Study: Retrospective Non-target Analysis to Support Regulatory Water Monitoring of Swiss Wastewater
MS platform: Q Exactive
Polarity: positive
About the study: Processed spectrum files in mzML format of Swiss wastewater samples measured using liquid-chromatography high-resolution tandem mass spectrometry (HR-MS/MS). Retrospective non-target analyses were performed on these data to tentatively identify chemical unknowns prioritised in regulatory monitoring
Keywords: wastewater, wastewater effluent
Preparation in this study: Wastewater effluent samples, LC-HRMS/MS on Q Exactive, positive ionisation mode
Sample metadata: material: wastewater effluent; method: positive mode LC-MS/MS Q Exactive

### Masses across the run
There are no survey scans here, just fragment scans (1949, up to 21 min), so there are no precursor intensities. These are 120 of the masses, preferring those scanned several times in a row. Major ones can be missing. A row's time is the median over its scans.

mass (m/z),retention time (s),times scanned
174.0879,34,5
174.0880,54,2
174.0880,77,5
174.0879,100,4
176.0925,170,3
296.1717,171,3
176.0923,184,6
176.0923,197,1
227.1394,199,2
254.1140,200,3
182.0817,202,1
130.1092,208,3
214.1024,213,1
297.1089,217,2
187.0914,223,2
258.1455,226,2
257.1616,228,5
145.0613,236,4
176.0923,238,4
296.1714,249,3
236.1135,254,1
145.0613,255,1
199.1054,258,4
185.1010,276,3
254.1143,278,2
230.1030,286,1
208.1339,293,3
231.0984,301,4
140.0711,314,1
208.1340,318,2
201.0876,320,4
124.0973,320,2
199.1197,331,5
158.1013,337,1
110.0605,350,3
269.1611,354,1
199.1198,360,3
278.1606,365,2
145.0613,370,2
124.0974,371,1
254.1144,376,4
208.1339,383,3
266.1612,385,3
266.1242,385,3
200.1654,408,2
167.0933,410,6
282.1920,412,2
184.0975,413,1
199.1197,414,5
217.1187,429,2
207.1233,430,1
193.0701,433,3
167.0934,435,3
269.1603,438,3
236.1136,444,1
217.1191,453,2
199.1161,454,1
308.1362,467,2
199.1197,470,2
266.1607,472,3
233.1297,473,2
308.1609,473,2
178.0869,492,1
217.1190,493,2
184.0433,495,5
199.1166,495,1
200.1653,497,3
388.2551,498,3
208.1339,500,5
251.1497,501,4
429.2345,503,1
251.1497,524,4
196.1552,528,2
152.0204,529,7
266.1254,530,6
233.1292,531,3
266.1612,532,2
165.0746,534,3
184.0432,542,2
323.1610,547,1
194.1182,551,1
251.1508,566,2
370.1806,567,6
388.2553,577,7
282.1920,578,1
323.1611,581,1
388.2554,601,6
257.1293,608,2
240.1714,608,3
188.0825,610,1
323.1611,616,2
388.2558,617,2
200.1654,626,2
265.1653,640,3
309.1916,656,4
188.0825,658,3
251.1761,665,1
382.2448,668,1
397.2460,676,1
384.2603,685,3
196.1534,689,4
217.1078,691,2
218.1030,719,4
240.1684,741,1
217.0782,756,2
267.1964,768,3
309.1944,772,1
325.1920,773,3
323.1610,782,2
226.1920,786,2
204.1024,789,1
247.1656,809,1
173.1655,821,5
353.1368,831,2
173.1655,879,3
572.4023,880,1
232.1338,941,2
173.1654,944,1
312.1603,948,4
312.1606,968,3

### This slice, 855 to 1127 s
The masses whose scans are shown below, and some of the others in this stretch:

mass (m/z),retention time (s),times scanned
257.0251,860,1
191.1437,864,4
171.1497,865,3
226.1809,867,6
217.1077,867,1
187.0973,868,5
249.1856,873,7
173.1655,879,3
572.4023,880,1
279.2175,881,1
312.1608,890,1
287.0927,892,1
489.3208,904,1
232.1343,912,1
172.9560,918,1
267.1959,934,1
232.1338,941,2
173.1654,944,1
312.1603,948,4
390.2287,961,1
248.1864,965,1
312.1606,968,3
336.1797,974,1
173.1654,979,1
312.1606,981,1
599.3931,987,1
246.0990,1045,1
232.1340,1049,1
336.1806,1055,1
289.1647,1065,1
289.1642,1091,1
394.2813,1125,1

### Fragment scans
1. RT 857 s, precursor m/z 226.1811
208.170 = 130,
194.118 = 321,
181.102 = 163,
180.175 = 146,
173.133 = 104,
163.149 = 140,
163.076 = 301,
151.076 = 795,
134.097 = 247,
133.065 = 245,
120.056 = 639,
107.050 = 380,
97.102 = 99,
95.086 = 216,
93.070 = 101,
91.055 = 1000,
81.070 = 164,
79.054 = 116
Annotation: Likely formula C13H23NO2 ([M+H]+, ion C13H24NO2+).

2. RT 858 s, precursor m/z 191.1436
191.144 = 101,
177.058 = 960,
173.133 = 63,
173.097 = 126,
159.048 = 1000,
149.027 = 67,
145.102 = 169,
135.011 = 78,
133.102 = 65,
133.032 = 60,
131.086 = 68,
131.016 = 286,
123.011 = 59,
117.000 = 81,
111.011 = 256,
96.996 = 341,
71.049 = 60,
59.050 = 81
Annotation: Best ion formula, uncertain: C13H19O+. Much of the strong signal is not assigned to this ion.

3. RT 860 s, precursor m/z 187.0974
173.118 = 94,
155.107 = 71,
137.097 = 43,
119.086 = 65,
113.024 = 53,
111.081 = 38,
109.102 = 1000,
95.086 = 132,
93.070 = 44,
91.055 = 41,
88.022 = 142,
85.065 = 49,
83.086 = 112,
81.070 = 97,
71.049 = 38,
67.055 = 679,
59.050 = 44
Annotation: Likely formula C9H14O4 ([M+H]+, ion C9H15O4+). (p = 0.88).
Peak formulas, by exact mass:
m/z 59.050 C3H7O+
m/z 67.055 C5H7+
m/z 81.070 C6H9+
m/z 83.086 C6H11+
m/z 85.065 C5H9O+
m/z 91.055 C7H7+
m/z 93.070 C7H9+ loss of C2H6O4
m/z 95.086 C7H11+ loss of C2H4O4
m/z 109.102 C8H13+ loss of CH2O4
m/z 113.024 C5H5O3+ loss of C4H10O

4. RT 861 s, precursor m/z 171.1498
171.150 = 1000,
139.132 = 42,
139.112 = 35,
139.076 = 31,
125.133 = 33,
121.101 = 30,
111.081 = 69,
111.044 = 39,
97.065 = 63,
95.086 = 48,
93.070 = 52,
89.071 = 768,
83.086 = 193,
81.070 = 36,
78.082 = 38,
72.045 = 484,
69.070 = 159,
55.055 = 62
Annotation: Tentatively 3-Cyclohexyl-1,1-dimethylurea, CN(C)C(=O)NC1CCCCC1 (C9H18N2O, [M+H]+). (p = 0.59).
Chance of each structure for C9H18N2O [M+H]+:
3-Cyclohexyl-1,1-dimethylurea, CN(C)C(=O)NC1CCCCC1: 0.59
other: 0.41
Peak formulas, by exact mass:
m/z 55.055 C4H7+
m/z 69.070 C5H9+
m/z 72.045 C3H6NO+ loss of C6H13N
m/z 81.070 C6H9+ loss of C3H10N2O
m/z 83.086 C6H11+ loss of C3H8N2O
m/z 89.071 C3H9N2O+ loss of C6H10
m/z 93.070 C7H9+
m/z 95.086 C7H11+ loss of C2H8N2O
m/z 97.065 C6H9O+ loss of C3H10N2
m/z 111.081 C7H11O+ loss of C2H8N2
m/z 171.150 C9H19N2O+ precursor

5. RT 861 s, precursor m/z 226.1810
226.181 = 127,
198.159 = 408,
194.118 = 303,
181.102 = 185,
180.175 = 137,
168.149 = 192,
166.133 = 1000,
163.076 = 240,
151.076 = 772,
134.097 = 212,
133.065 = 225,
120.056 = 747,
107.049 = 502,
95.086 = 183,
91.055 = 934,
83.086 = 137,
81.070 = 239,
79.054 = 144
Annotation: Likely formula C13H23NO2 ([M+H]+, ion C13H24NO2+).

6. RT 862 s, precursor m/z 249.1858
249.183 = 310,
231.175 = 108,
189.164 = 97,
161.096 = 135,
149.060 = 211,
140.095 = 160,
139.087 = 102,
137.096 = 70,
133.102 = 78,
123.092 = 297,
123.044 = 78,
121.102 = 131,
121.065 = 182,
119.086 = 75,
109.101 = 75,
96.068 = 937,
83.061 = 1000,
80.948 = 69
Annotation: Ion formula C16H25O2+; adduct and structure open. This scan alone may not settle the call.

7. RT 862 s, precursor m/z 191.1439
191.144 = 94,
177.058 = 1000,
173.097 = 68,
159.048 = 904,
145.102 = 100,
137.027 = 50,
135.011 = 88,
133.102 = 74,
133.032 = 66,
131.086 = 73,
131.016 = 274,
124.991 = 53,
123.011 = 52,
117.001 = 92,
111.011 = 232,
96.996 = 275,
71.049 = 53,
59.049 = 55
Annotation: Best ion formula, uncertain: C13H19O+. Much of the strong signal is not assigned to this ion.

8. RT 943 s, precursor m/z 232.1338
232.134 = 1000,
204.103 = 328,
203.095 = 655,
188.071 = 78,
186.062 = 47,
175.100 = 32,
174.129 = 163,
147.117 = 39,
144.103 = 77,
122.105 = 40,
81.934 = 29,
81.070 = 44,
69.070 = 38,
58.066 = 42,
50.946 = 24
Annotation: Likely formula C14H17NO2 ([M+H]+, ion C14H18NO2+). (p = 0.96).
Chance of each structure:
7-Diethylamino-4-methylcoumarin, CCN(CC)c1ccc2c(C)cc(=O)oc2c1 as [M+H]+: 0.30
CCCN1CCOC2c3cc(O)ccc3OCC21 as [M+H-H2O]+: 0.05
other: 0.65
Peak formulas, by exact mass:
m/z 58.066 C3H8N+
m/z 69.070 C5H9+
m/z 81.070 C6H9+
m/z 144.103 C7H14NO2+ loss of C7H4
m/z 147.117 C11H15+ loss of C3H3NO2
m/z 174.129 C12H16N+ loss of C2H2O2
m/z 188.071 C11H10NO2+ loss of C3H8
m/z 203.095 C12H13NO2+•
m/z 204.103 C12H14NO2+ loss of C2H4
m/z 232.134 C14H18NO2+ precursor

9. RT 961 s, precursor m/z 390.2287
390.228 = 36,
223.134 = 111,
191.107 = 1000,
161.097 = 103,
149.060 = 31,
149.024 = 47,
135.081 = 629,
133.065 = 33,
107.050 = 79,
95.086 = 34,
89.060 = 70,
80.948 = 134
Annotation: Likely formula C22H28O5 ([M+NH4]+, ion C22H32NO5+). (p = 0.99).
Chance of each structure for C22H28O5 [M+NH4]+:
COCC(O)COc1ccc(C(C)(C)c2ccc(OCC3CO3)cc2)cc1: 0.46
COC(CO)COc1ccc(C(C)(C)c2ccc(OCC3CO3)cc2)cc1: 0.10
other: 0.44
Peak formulas, by exact mass:
m/z 107.050 C7H7O+
m/z 135.081 C9H11O+
m/z 149.024 C8H5O3+
m/z 161.097 C11H13O+
m/z 191.107 C12H15O2+
m/z 223.134 C13H19O3+
m/z 390.228 C22H32NO5+ precursor

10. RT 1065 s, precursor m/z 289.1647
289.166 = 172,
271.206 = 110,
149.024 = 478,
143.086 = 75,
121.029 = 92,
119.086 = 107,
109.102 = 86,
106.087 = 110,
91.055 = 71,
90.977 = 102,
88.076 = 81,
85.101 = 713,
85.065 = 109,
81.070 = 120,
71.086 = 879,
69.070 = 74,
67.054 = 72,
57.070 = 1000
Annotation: Small ions: 109.102 C8H13+, 106.087 C4H12NO2+, 88.076 C4H10NO+, 85.101 C6H13+, 85.065 C5H9O+, 81.070 C6H9+, 71.086 C5H11+, 69.070 C5H9+, 67.054 C5H7+, 57.070 C4H9+. Formula: undetermined. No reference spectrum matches.

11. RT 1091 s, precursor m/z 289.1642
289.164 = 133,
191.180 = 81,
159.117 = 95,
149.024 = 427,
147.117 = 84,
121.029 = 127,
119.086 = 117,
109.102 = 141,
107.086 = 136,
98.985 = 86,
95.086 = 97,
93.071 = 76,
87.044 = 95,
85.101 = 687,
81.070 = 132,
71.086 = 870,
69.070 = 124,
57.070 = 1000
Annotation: Mass differences fit C6H12O6 to 109.102. Small ions: 159.117 C12H15+, 147.117 C11H15+, 109.102 C8H13+, 107.086 C8H11+, 95.086 C7H11+, 93.071 C7H9+, 87.044 C4H7O2+, 85.101 C6H13+, 81.070 C6H9+, 71.086 C5H11+, 69.070 C5H9+, 57.070 C4H9+. Formula: undetermined. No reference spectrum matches.

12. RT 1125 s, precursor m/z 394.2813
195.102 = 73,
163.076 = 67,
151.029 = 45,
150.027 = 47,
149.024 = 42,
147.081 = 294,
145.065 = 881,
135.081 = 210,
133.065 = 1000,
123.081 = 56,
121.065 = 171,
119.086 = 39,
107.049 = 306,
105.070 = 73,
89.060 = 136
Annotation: Formula candidates: C19H40NO7+ 0.79. If right, neutral C19H36O7, [M+NH4]+. Assuming C19H40NO7+: fragments: 195.102 C11H15O3+, 163.076 C10H11O2+, 149.024 C8H5O3+, 147.081 C10H11O+, 145.065 C10H9O+, 135.081 C9H11O+, 133.065 C9H9O+, 123.081 C8H11O+, 121.065 C8H9O+, 107.049 C7H7O+, 105.070 C8H9+, 89.060 C4H9O2+. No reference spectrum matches.

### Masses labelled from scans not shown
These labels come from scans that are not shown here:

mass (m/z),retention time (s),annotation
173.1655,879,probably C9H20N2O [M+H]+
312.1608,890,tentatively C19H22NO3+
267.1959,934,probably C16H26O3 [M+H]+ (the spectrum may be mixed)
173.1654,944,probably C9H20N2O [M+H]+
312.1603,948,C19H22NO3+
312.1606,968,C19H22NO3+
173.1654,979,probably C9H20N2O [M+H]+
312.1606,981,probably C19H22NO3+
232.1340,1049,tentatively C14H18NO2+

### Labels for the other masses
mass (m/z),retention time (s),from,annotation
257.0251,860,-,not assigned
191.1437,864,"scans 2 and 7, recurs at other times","tentatively C13H19O+ (the spectrum may be mixed) (perhaps background, or a peak's tail)"
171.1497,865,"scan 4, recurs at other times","tentatively 3-Cyclohexyl-1,1-dimethylurea, C9H18N2O [M+H]+ (perhaps background, or a peak's tail)"
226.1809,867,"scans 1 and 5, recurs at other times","probably C13H23NO2 [M+H]+ (perhaps background, or a peak's tail)"
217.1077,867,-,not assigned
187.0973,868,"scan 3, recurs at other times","probably C9H14O4 [M+H]+ (perhaps background, or a peak's tail)"
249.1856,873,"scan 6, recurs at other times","probably C16H25O2+ (perhaps background, or a peak's tail)"
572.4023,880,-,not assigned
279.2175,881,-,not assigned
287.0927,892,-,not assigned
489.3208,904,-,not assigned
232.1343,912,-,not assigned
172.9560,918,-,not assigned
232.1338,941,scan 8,probably C14H17NO2 [M+H]+
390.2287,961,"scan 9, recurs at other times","probably C22H28O5 [M+NH4]+ (perhaps background, or a peak's tail)"
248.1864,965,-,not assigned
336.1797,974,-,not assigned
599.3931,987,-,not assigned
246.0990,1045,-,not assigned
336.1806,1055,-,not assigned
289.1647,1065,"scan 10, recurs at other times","not assigned (perhaps background, or a peak's tail)"
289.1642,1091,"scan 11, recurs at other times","not assigned (perhaps background, or a peak's tail)"
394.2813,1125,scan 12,not assigned